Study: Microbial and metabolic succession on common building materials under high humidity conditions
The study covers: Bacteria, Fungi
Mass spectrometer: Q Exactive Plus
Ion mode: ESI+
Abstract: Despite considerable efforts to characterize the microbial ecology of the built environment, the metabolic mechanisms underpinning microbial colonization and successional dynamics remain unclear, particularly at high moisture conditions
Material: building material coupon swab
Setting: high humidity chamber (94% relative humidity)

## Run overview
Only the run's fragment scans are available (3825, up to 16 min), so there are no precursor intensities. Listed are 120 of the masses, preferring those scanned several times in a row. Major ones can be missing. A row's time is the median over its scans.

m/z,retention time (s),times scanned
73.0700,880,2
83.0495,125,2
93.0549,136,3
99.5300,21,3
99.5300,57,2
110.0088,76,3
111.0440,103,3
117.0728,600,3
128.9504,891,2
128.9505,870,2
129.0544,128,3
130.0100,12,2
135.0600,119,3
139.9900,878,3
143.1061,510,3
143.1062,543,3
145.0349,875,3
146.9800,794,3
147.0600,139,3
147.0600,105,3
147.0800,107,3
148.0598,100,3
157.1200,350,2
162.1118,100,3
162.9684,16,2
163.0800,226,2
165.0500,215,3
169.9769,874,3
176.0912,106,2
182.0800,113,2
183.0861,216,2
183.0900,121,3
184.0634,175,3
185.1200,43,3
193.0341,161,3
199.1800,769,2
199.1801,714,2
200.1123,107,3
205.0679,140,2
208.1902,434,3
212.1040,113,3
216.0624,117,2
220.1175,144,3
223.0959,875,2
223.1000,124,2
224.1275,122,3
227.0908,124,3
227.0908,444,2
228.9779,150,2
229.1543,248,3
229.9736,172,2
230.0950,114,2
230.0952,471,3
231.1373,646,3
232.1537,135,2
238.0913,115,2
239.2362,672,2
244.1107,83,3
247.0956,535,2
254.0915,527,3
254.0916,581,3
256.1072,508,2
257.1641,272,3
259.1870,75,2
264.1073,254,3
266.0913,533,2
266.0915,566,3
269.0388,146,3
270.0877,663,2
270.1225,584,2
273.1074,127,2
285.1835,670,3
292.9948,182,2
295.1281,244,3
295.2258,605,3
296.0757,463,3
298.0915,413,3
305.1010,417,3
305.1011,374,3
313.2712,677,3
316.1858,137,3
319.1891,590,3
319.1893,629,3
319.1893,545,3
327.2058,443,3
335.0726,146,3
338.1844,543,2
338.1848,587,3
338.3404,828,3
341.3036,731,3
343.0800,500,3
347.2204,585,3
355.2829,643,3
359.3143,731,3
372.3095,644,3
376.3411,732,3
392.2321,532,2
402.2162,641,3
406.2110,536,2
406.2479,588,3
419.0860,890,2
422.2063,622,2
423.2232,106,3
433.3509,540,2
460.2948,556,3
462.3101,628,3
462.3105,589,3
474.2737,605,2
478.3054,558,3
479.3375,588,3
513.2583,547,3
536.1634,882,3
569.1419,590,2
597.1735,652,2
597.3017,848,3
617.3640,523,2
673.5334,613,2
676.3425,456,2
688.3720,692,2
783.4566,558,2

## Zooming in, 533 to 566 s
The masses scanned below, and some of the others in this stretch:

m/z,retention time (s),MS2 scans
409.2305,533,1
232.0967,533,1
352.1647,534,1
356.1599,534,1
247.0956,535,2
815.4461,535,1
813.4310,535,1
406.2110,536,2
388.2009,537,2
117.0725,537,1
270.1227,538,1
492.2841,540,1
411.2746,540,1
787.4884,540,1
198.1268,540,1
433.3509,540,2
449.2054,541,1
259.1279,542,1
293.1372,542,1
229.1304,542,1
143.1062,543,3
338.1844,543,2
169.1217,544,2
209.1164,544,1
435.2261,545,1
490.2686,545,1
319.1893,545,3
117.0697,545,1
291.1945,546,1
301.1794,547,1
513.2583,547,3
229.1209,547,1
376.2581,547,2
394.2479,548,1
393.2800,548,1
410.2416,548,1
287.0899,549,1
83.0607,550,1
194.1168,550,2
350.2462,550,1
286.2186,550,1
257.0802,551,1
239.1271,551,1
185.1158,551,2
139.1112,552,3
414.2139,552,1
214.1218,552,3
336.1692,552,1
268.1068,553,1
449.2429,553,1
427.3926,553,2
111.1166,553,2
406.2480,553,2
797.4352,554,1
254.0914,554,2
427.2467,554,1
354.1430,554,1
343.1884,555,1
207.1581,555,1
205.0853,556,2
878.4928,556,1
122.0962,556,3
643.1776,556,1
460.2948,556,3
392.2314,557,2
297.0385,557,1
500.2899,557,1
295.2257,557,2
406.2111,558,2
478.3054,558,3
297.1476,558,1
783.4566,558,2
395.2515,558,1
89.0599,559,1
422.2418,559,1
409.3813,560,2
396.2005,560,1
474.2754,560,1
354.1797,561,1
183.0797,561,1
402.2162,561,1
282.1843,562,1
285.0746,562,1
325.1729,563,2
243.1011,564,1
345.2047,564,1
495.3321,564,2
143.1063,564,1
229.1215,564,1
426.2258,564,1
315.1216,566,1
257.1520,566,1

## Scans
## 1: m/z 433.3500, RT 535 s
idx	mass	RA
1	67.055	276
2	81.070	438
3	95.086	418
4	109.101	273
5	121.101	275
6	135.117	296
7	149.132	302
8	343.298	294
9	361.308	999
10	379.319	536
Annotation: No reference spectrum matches. Formula: undetermined. Precursor loses 3 H2O to 379.319. Small ions: 149.132 C11H17+, 135.117 C10H15+, 121.101 C9H13+, 109.101 C8H13+, 95.086 C7H11+, 81.070 C6H9+, 67.055 C5H7+.

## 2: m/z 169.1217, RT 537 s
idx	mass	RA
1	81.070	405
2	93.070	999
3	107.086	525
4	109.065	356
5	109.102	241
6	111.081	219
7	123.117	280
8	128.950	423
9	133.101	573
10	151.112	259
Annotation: Likely formula C10H16O2 ([M+H]+, ion C10H17O2+). Confidence 0.72.
Peak assignments:
81.070 = C6H9+ (C4H8O2 lost)
93.070 = C7H9+ (C3H8O2 lost)
107.086 = C8H11+ (C2H6O2 lost)
109.065 = C7H9O+ (C3H8O lost)
109.102 = C8H13+ (C2H4O2 lost)
111.081 = C7H11O+ (C3H6O lost)
123.117 = C9H15+ (CH2O2 lost)
133.101 = C10H13+ (2 H2O lost)
151.112 = C10H15O+ (H2O lost)

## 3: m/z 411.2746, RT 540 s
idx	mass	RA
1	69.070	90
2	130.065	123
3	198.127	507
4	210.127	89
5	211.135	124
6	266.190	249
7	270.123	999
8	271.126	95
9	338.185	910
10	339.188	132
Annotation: Best ion formula, uncertain: C24H35N4O2+. This ion alone may not settle the call. Confidence 0.61.
Peak assignments:
69.070 = C5H9+
130.065 = C9H8N+
198.127 = C14H16N+
210.127 = C15H16N+
211.135 = C15H17N+•
266.190 = C19H24N+
270.123 = C15H16N3O2+

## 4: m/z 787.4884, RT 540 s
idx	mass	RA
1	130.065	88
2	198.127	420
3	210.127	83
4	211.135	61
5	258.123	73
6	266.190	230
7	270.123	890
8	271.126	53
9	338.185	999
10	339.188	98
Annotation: Best ion formula, uncertain: C48H63N6O4+. This ion alone may not settle the call. Confidence 0.61.
Peak assignments:
130.065 = C9H8N+
198.127 = C14H16N+
210.127 = C15H16N+
258.123 = C14H16N3O2+
266.190 = C19H24N+
270.123 = C15H16N3O2+

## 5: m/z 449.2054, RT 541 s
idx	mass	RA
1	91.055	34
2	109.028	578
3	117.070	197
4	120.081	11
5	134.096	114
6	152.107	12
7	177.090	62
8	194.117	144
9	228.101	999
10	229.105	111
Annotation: Likely formula C26H28N2O5 ([M+H]+, ion C26H29N2O5+). Confidence 0.98. Likely class: Carboxylic acids and derivatives.
Chance of each structure for C26H28N2O5 [M+H]+:
CC(=O)OCC(Cc1ccccc1)NC(=O)C(Cc1ccccc1)NC(=O)c1ccoc1C (in silico) 17%
something else 83%
Peak assignments:
109.028 = C6H5O2+
117.070 = C9H9+
134.096 = C9H12N+
177.090 = C11H13O2+
194.117 = C11H16NO2+
228.101 = C14H14NO2+

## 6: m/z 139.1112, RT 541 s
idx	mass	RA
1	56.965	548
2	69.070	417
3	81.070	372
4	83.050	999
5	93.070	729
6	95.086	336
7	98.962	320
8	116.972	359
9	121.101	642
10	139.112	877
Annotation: Ion formula C9H15O+; adduct and structure open. Confidence 1.00.
Peak assignments:
69.070 = C5H9+ (C4H6O lost)
81.070 = C6H9+ (C3H6O lost)
83.050 = C5H7O+ (C4H8 lost)
93.070 = C7H9+ (C2H6O lost)
95.086 = C7H11+ (C2H4O lost)
121.101 = C9H13+ (H2O lost)
139.112 = precursor

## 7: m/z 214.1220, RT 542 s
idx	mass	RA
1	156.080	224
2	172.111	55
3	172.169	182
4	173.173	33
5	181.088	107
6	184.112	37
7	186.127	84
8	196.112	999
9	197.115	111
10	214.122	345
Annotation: Ion formula C14H16NO+; adduct and structure open. Confidence 1.00.
Peak assignments:
156.080 = C11H10N+ (C3H6O lost)
172.111 = C12H14N+ (C2H2O lost)
181.088 = C13H11N+•
186.127 = C13H16N+ (CO lost)
196.112 = C14H14N+ (H2O lost)
214.122 = precursor

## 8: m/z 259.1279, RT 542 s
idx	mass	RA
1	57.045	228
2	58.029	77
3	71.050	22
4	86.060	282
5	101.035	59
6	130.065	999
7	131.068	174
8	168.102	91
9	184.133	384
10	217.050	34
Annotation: Best ion formula, uncertain: C11H19N2O5+. Confidence 0.79. Likely class: Carboxylic acids and derivatives.
Peak assignments:
57.045 = C2H5N2+
58.029 = C2H4NO+
86.060 = C4H8NO+
101.035 = C3H5N2O2+
130.065 = C9H8N+
168.102 = C9H14NO2+ (C2H5NO3 lost)
184.133 = C10H18NO2+ (CHNO3 lost)

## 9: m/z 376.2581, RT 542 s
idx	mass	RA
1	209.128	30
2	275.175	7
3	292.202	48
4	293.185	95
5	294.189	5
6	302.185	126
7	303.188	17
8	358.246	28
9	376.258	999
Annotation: Ion formula C21H34N3O3+; adduct and structure open. Confidence 0.93. Likely class: Benzene and substituted derivatives.
Peak assignments:
209.128 = C11H17N2O2+
275.175 = C16H23N2O2+
292.202 = C16H26N3O2+ (C5H8O lost)
293.185 = C16H25N2O3+ (C5H9N lost)
302.185 = C17H24N3O2+ (C4H10O lost)
376.258 = precursor

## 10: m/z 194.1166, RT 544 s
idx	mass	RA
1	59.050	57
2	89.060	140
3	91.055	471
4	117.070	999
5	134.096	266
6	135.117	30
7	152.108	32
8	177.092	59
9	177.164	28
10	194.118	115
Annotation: Likely formula C11H15NO2 ([M+H]+, ion C11H16NO2+). Confidence 0.93.
Chance of each structure for C11H15NO2 [M+H]+:
(2-amino-3-phenylpropyl) acetate, CC(=O)OCC(N)Cc1ccccc1 (in silico) 14%
something else 86%
Peak assignments:
59.050 = C3H7O+
91.055 = C7H7+
117.070 = C9H9+ (C2H7NO2 lost)
134.096 = C9H12N+ (C2H4O2 lost)
177.092 = C11H13O2+ (NH3 lost)
194.118 = precursor

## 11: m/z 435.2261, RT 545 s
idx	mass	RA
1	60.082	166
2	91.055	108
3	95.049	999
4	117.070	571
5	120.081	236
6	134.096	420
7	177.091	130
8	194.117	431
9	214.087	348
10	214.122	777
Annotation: Best ion formula, uncertain: C26H31N2O4+. Confidence 0.65.
Peak assignments:
60.082 = C3H10N+
91.055 = C7H7+
95.049 = C6H7O+
117.070 = C9H9+
120.081 = C8H10N+
134.096 = C9H12N+
177.091 = C11H13O2+
194.117 = C11H16NO2+
214.087 = C13H12NO2+
214.122 = C14H16NO+

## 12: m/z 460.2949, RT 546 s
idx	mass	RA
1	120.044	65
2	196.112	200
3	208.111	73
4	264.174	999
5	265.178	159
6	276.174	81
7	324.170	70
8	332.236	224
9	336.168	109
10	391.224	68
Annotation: Likely formula C29H37N3O2 ([M+H]+, ion C29H38N3O2+). Confidence 0.95.
Peak assignments:
120.044 = C7H6NO+
196.112 = C14H14N+
208.111 = C15H14N+
264.174 = C19H22N+
276.174 = C20H22N+
324.170 = C19H22N3O2+

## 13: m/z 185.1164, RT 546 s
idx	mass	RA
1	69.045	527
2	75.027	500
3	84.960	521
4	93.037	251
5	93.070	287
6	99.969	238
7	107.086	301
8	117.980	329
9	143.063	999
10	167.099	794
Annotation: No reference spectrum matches. Formula: undetermined. Small ions: 107.086 C8H11+, 93.070 C7H9+.

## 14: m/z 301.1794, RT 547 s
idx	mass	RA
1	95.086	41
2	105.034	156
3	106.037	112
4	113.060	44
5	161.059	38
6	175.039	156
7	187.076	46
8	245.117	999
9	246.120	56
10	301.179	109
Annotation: [M+H]+ of C19H24O3; best candidate, uncertain: CCCC=CC=Cc1c(O)cc(C=CC(C)C)c(O)c1C=O. Confidence 0.68.
Chance of each structure for C19H24O3 [M+H]+:
CCCC=CC=Cc1c(O)cc(C=CC(C)C)c(O)c1C=O 68%
something else 32%
Peak assignments:
95.086 = C7H11+
105.034 = C7H5O+
113.060 = C6H9O2+
175.039 = C10H7O3+
187.076 = C12H11O2+
245.117 = C15H17O3+ (C4H8 lost)
301.179 = precursor

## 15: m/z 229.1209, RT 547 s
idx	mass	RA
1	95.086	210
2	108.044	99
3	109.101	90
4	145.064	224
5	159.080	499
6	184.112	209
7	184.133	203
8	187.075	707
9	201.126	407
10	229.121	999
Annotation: Ion formula C15H17O2+; adduct and structure open. Confidence 1.00.
Peak assignments:
95.086 = C7H11+
109.101 = C8H13+
145.064 = C10H9O+ (C5H8O lost)
159.080 = C11H11O+ (C4H6O lost)
187.075 = C12H11O2+ (C3H6 lost)
201.126 = C14H17O+ (CO lost)
229.121 = precursor

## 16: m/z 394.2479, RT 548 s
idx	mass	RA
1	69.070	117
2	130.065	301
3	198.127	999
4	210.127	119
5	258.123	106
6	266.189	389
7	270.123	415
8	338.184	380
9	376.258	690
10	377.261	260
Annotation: Likely formula C24H31N3O2 ([M+H]+, ion C24H32N3O2+). Confidence 0.98. Likely class: Carboxylic acids and derivatives.
Chance of each structure for C24H31N3O2 [M+H]+:
tardioxopiperazine A, C=CC(C)(C)c1[nH]c2ccc(CC=C(C)C)cc2c1CC1N=C(O)C(C)N=C1O 24%
C=CC(C)(C)c1[nH]c2c(CC=C(C)C)cccc2c1CC1NC(=O)C(C)NC1=O 20%
CC(C)=CCC12CC3C(=O)NC(C)C(=O)N3C1(CC=C(C)C)Nc1ccccc12 5%
CC(C)=CCN1c2ccccc2C2(CC=C(C)C)CC3C(=O)NC(C)C(=O)N3C12 4%
something else 47%
Peak assignments:
69.070 = C5H9+
130.065 = C9H8N+
198.127 = C14H16N+
210.127 = C15H16N+
258.123 = C14H16N3O2+
266.189 = C19H24N+
270.123 = C15H16N3O2+

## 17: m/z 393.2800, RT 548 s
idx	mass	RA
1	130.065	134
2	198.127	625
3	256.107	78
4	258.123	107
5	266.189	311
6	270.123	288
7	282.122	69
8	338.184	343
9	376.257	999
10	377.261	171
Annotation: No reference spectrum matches. Formula: undetermined. Small ions: 130.065 C9H8N+.

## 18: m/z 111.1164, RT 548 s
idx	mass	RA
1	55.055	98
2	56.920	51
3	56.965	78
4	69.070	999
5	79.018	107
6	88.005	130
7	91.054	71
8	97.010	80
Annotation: Ion formula C8H15+; adduct and structure open. May be an in-source fragment. Confidence 1.00.
Peak assignments:
55.055 = C4H7+ (C4H8 lost)
69.070 = C5H9+ (C3H6 lost)

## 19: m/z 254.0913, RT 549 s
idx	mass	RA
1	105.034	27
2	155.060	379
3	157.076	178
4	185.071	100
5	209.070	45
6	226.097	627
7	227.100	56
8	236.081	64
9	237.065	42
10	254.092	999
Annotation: Ion formula C14H12N3O2+; adduct and structure open. Confidence 1.00.
Peak assignments:
105.034 = C7H5O+
155.060 = C10H7N2+ (C4H5NO2 lost)
157.076 = C10H9N2+ (C4H3NO2 lost)
185.071 = C11H9N2O+ (C3H3NO lost)
209.070 = C13H9N2O+ (CH3NO lost)
226.097 = C13H12N3O+ (CO lost)
236.081 = C14H10N3O+ (H2O lost)
237.065 = C14H9N2O2+ (NH3 lost)
254.092 = precursor

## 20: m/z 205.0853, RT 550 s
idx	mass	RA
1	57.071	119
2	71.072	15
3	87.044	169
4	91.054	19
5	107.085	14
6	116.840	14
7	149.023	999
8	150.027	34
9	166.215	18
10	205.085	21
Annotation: Ion formula C12H13O3+; adduct and structure open. Confidence 1.00.
Peak assignments:
57.071 = C4H9+
87.044 = C4H7O2+
149.023 = C8H5O3+ (C4H8 lost)
205.085 = precursor

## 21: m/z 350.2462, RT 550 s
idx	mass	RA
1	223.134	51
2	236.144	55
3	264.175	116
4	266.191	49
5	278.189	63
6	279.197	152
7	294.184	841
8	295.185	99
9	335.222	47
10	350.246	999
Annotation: Best ion formula, uncertain: C24H32NO+. A better scan would help confirm this. Confidence 0.84.
Peak assignments:
236.144 = C17H18N+
264.175 = C19H22N+ (C5H10O lost)
266.191 = C19H24N+ (C5H8O lost)
279.197 = C20H25N+•
294.184 = C20H24NO+ (C4H8 lost)
350.246 = precursor

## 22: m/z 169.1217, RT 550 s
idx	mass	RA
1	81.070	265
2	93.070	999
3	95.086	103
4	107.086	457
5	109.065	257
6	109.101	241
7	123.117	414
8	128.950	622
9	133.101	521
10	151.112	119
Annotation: Likely formula C10H16O2 ([M+H]+, ion C10H17O2+). Confidence 0.96.
Peak assignments:
81.070 = C6H9+ (C4H8O2 lost)
93.070 = C7H9+ (C3H8O2 lost)
95.086 = C7H11+ (C3H6O2 lost)
107.086 = C8H11+ (C2H6O2 lost)
109.065 = C7H9O+ (C3H8O lost)
109.101 = C8H13+ (C2H4O2 lost)
123.117 = C9H15+ (CH2O2 lost)
133.101 = C10H13+ (2 H2O lost)
151.112 = C10H15O+ (H2O lost)

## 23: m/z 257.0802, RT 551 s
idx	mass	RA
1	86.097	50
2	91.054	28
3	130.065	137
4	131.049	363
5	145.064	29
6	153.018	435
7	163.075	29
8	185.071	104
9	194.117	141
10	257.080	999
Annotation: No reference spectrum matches. Formula: undetermined. Small ions: 91.054 C7H7+, 86.097 C5H12N+.

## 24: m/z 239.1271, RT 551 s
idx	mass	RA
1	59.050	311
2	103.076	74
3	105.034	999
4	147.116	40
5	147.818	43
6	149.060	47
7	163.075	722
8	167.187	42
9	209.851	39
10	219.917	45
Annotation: Likely formula C13H18O4 ([M+H]+, ion C13H19O4+). Confidence 0.98.
Chance of each structure for C13H18O4 [M+H]+:
2-[2-(2-methoxyethoxy)ethoxy]-1-phenylethanone, COCCOCCOCC(=O)c1ccccc1 14%
1-(2-hydroxypropoxy)propan-2-yl benzoate, CC(O)COCC(C)OC(=O)c1ccccc1 9%
something else 77%
Peak assignments:
59.050 = C3H7O+
103.076 = C5H11O2+
105.034 = C7H5O+
149.060 = C9H9O2+ (C4H10O2 lost)
163.075 = C10H11O2+ (C3H8O2 lost)

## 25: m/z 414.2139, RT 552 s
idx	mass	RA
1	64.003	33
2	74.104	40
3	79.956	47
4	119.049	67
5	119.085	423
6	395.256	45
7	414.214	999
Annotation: Best ion formula, uncertain: C21H33KN3O3+. This ion alone may not settle the call. Confidence 0.70.
Peak assignments:
119.049 = C8H7O+
119.085 = C9H11+
414.214 = precursor

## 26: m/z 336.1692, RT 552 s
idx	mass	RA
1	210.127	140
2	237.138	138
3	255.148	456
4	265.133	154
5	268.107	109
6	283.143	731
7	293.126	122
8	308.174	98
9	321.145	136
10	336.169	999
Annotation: Likely formula C20H21N3O2 ([M+H]+, ion C20H22N3O2+). A better scan would help confirm this. Confidence 0.71.
Chance of each structure for C20H21N3O2 [M+H]+:
C=CC(C)(C)c1[nH]c2ccccc2c1C=c1[nH]c(=O)c(=CC)[nH]c1=O 13%
something else 87%
Peak assignments:
210.127 = C15H16N+
237.138 = C16H17N2+ (C4H5NO2 lost)
255.148 = C16H19N2O+ (C4H3NO lost)
265.133 = C17H17N2O+ (C3H5NO lost)
268.107 = C15H14N3O2+ (C5H8 lost)
283.143 = C17H19N2O2+ (C3H3N lost)
336.169 = precursor

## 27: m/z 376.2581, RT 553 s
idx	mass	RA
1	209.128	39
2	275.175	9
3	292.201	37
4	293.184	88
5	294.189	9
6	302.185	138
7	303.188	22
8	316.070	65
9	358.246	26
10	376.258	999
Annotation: [M+H]+ of C21H33N3O3; best candidate, uncertain: CC(C)(C)C(=O)Nc1cc(NC(=O)C(C)(C)C)cc(NC(=O)C(C)(C)C)c1. Confidence 0.53. Likely class: Benzene and substituted derivatives.
Chance of each structure for C21H33N3O3 [M+H]+:
CC(C)(C)C(=O)Nc1cc(NC(=O)C(C)(C)C)cc(NC(=O)C(C)(C)C)c1 53%
CC(C)CC(=O)Nc1cc(NC(=O)C(C)(C)C)cc(NC(=O)C(C)(C)C)c1 4%
something else 43%
Peak assignments:
209.128 = C11H17N2O2+
275.175 = C16H23N2O2+
292.201 = C16H26N3O2+ (C5H8O lost)
302.185 = C17H24N3O2+ (C4H10O lost)
376.258 = precursor

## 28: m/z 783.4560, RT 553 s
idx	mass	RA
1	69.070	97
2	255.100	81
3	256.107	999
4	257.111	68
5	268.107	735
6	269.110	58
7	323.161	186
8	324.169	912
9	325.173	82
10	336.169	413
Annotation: Ion formula C48H59N6O4+; adduct and structure open. Confidence 0.98.
Chance of each structure for C24H29N3O2 [2M+H]+:
Neoechinulin D, C=CC(C)(C)c1[nH]c2cc(CC=C(C)C)ccc2c1C=C1N=C(O)C(C)N=C1O 18%
isoechinulin A, C=CC(C)(C)c1[nH]c2ccc(CC=C(C)C)cc2c1C=C1NC(=O)C(C)NC1=O 14%
variecolorin G, C=CC(C)(C)c1[nH]c2c(CC=C(C)C)cccc2c1C=C1N=C(O)C(C)N=C1O 3%
something else 65%
Peak assignments:
69.070 = C5H9+
255.100 = C12H11N6O+
256.107 = C14H14N3O2+
268.107 = C15H14N3O2+
323.161 = C17H19N6O+

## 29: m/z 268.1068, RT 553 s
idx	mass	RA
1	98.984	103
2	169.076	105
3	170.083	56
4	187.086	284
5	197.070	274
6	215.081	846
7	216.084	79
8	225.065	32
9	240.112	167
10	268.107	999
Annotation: Best ion formula, uncertain: C15H14N3O2+. Confidence 0.58.
Peak assignments:
169.076 = C11H9N2+ (C4H5NO2 lost)
187.086 = C11H11N2O+ (C4H3NO lost)
197.070 = C12H9N2O+ (C3H5NO lost)
215.081 = C12H11N2O2+ (C3H3N lost)
240.112 = C14H14N3O+ (CO lost)
268.107 = precursor

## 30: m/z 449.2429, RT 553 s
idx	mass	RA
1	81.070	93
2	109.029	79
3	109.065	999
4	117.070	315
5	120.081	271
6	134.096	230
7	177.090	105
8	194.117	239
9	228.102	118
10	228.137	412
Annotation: Likely formula C27H32N2O4 ([M+H]+, ion C27H33N2O4+). Confidence 0.84.
Peak assignments:
81.070 = C6H9+
109.029 = C6H5O2+
109.065 = C7H9O+
117.070 = C9H9+
120.081 = C8H10N+
134.096 = C9H12N+
177.090 = C11H13O2+
194.117 = C11H16NO2+
228.102 = C14H14NO2+
228.137 = C15H18NO+

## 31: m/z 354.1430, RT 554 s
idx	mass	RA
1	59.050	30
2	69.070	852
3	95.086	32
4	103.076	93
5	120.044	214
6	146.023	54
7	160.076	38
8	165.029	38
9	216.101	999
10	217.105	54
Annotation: Best ion formula, uncertain: C19H20N3O4+. Confidence 0.58.
Peak assignments:
69.070 = C5H9+
103.076 = C5H11O2+
120.044 = C7H6NO+
216.101 = C13H14NO2+

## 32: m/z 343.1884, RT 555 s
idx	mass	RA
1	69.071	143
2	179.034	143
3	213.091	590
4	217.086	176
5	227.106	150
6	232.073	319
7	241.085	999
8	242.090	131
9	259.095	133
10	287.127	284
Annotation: Likely formula C21H26O4 ([M+H]+, ion C21H27O4+). Confidence 0.93.
Peak assignments:
69.071 = C5H9+
179.034 = C9H7O4+
213.091 = C14H13O2+
217.086 = C13H13O3+
227.106 = C15H15O2+
232.073 = C13H12O4+•
241.085 = C15H13O3+
259.095 = C15H15O4+ (C6H12 lost)
287.127 = C17H19O4+ (C4H8 lost)

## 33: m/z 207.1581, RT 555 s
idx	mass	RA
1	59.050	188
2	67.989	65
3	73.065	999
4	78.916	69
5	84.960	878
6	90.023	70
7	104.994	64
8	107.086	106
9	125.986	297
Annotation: Likely formula C10H22O4 ([M+H]+, ion C10H23O4+). Confidence 0.89. Likely class: Organooxygen compounds. A better scan would help confirm this.
Chance of each structure for C10H22O4 [M+H]+:
COCC(C)OCC(C)OCC(C)O 39%
2-[2-(2-methoxypropoxy)propoxy]propan-1-ol, COC(C)COC(C)COC(C)CO 9%
2-[1-(1-methoxypropan-2-yloxy)propan-2-yloxy]propan-1-ol, COCC(C)OCC(C)OC(C)CO 3%
1-[1-(2-methoxypropoxy)propan-2-yloxy]propan-2-ol, COC(C)COCC(C)OCC(C)O 3%
something else 46%
Peak assignments:
59.050 = C3H7O+
73.065 = C4H9O+
107.086 = C8H11+

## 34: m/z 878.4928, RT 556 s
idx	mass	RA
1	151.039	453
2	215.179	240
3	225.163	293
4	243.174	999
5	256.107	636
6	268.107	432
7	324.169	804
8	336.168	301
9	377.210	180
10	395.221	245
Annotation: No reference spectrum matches. Formula: undetermined.

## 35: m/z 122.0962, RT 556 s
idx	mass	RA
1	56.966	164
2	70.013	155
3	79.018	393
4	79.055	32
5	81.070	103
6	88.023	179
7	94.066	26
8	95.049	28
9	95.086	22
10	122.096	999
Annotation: Ion formula C8H12N+; adduct and structure open. A better scan would help confirm this.

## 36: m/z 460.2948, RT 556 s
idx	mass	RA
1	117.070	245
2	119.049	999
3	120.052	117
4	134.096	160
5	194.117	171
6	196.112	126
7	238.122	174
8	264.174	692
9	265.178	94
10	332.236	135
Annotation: Likely formula C29H37N3O2 ([M+H]+, ion C29H38N3O2+). Confidence 0.80.
Peak assignments:
117.070 = C9H9+
119.049 = C8H7O+
134.096 = C9H12N+
194.117 = C11H16NO2+
196.112 = C14H14N+
238.122 = C16H16NO+
264.174 = C19H22N+
332.236 = C24H30N+

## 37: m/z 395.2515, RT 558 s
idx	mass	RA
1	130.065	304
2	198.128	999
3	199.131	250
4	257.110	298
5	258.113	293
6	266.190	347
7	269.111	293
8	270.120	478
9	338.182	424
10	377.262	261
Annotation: Possibly a dimer of the ion at 198.128. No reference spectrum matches. Formula: undetermined. Small ions: 130.065 C9H8N+. Possible markers: 130.065 (indole methylene).

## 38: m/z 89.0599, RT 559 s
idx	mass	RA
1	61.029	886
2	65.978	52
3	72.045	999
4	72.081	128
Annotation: Best ion formula, uncertain: C4H9O2+. May be an in-source fragment. Much of the strong signal is not assigned to this ion.

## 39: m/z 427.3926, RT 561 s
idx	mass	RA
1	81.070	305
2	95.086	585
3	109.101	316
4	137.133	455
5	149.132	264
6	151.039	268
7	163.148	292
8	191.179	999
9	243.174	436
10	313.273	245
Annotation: Likely formula C30H50O ([M+H]+, ion C30H51O+). Confidence 0.87. Likely class: Prenol lipids.
Chance of each structure for C30H50O [M+H]+:
Friedelin, CC1C(=O)CCC2C1(C)CCC1C2(C)CCC2(C)C3CC(C)(C)CCC3(C)CCC12C 48%
Germanicol, CC1(C)C=C2C3CCC4C5(C)CCC(O)C(C)(C)C5CCC4(C)C3(C)CCC2(C)CC1 8%
CC1C(=O)CCC2C1(C)CCC1(C)C3(C)CCC4(C)CCC(C)(C)CC4C3CCC21C 5%
CC1CC(C)(C)CC2C1CCC1(C)C3CCC4(C)C(C)C(=O)CCC4C3(C)CCC21C 3%
something else 36%
Peak assignments:
81.070 = C6H9+
95.086 = C7H11+
109.101 = C8H13+
137.133 = C10H17+
149.132 = C11H17+
163.148 = C12H19+
191.179 = C14H23+
243.174 = C17H23O+

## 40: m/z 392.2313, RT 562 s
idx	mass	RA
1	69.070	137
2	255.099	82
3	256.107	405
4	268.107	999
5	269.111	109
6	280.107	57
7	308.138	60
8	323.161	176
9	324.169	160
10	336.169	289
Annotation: Likely formula C24H29N3O2 ([M+H]+, ion C24H30N3O2+). Confidence 0.97. Likely class: Carboxylic acids and derivatives.
Chance of each structure for C24H29N3O2 [M+H]+:
isoechinulin A, C=CC(C)(C)c1[nH]c2ccc(CC=C(C)C)cc2c1C=C1NC(=O)C(C)NC1=O 10%
Neoechinulin D, C=CC(C)(C)c1[nH]c2cc(CC=C(C)C)ccc2c1C=C1N=C(O)C(C)N=C1O 4%
something else 86%
Peak assignments:
69.070 = C5H9+
256.107 = C14H14N3O2+
268.107 = C15H14N3O2+
280.107 = C16H14N3O2+
308.138 = C18H18N3O2+ (C6H12 lost)
323.161 = C19H21N3O2+•
336.169 = C20H22N3O2+ (C4H8 lost)

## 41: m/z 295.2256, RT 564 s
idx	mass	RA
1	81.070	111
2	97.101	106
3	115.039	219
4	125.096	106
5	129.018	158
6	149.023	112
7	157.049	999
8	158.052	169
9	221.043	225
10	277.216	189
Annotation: Ion formula C18H31O3+; adduct and structure open. A better scan would help confirm this. Much of the strong signal is not assigned to this ion.

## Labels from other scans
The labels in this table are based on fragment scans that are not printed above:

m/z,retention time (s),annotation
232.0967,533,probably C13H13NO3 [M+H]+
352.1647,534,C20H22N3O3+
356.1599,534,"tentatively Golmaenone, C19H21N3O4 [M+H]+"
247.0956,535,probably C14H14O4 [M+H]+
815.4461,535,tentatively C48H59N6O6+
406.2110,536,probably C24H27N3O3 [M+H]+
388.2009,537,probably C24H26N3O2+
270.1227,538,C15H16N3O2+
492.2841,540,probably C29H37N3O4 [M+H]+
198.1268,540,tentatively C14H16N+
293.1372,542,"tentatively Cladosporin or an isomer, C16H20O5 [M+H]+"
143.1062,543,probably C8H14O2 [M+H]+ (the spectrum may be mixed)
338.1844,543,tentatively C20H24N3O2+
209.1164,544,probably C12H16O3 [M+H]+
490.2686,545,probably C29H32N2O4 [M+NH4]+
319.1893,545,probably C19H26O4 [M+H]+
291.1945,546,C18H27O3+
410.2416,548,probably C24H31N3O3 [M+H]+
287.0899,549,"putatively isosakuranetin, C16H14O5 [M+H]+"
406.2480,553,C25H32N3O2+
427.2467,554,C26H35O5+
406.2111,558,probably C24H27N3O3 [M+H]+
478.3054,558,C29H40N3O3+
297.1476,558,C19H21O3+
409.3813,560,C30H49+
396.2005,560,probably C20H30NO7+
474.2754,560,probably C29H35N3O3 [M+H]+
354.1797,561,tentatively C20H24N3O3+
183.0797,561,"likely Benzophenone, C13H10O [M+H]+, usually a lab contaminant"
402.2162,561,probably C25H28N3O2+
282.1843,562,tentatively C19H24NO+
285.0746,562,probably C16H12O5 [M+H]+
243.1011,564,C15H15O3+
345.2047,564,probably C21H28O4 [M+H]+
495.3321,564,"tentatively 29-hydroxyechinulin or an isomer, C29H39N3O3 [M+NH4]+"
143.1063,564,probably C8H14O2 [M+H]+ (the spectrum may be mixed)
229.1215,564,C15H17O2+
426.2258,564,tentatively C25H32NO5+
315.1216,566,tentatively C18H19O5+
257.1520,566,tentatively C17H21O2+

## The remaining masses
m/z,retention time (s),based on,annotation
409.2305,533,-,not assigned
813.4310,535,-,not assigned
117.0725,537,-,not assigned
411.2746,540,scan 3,tentatively C24H35N4O2+
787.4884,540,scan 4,tentatively C48H63N6O4+
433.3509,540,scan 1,not assigned
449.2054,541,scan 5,probably C26H28N2O5 [M+H]+
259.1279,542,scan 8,tentatively C11H19N2O5+
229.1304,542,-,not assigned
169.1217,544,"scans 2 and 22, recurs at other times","probably C10H16O2 [M+H]+ (perhaps background, or a peak's tail)"
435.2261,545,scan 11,tentatively C26H31N2O4+
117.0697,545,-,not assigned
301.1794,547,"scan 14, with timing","tentatively CCCC=CC=Cc1c(O)cc(C=CC(C)C)c(O)c1C=O, C19H24O3 [M+H]+, though it may just be [M+H-H2O]+ of the molecule that gives 319.1893 (C19H26O4)"
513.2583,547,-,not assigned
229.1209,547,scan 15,C15H17O2+
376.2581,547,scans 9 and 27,"tentatively CC(C)(C)C(=O)Nc1cc(NC(=O)C(C)(C)C)cc(NC(=O)C(C)(C)C)c1, C21H33N3O3 [M+H]+, usually a lab contaminant"
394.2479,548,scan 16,probably C24H31N3O2 [M+H]+
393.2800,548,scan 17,not assigned
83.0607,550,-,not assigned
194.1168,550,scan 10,probably C11H15NO2 [M+H]+
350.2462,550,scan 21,tentatively C24H32NO+
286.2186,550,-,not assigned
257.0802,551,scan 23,not assigned
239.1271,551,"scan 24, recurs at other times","probably C13H18O4 [M+H]+ (perhaps background, or a peak's tail)"
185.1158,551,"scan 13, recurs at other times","not assigned (perhaps background, or a peak's tail)"
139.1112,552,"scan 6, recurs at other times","C9H15O+ (perhaps background, or a peak's tail)"
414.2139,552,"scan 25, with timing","probably [M+K]+ of the molecule that gives 376.2581 (C21H33N3O3), usually a lab contaminant"
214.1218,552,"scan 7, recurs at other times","C14H16NO+ (perhaps background, or a peak's tail)"
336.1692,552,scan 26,probably C20H21N3O2 [M+H]+
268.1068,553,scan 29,tentatively C15H14N3O2+
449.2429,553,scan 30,probably C27H32N2O4 [M+H]+
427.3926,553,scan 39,probably C30H50O [M+H]+
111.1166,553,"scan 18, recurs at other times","C8H15+ (perhaps background, or a peak's tail)"
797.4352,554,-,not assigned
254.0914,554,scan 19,C14H12N3O2+
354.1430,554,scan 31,tentatively C19H20N3O4+
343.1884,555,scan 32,probably C21H26O4 [M+H]+
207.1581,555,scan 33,probably C10H22O4 [M+H]+
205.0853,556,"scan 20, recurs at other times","C12H13O3+ (perhaps background, or a peak's tail)"
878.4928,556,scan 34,not assigned
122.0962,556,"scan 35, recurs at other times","probably C8H12N+ (perhaps background, or a peak's tail)"
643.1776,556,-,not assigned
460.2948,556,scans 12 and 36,probably C29H37N3O2 [M+H]+
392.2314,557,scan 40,probably C24H29N3O2 [M+H]+
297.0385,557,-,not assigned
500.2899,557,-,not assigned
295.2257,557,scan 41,probably C18H31O3+ (the spectrum may be mixed)
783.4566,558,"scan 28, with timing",probably [2M+H]+ of the molecule that gives 392.2314 (C24H29N3O2)
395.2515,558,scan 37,not assigned
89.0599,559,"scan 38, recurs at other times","tentatively C4H9O2+ (the spectrum may be mixed) (perhaps background, or a peak's tail)"
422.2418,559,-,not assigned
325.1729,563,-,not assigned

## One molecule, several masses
- At 547 s, 2 masses probably come from one molecule, tentatively CC(C)(C)C(=O)Nc1cc(NC(=O)C(C)(C)C)cc(NC(=O)C(C)(C)C)c1 (C21H33N3O3), usually a lab contaminant: 376.2581 [M+H]+ and 414.2139 [M+K]+.
- At 557 s, 2 masses probably come from one molecule, C24H29N3O2: 392.2314 [M+H]+ and 783.4566 [2M+H]+.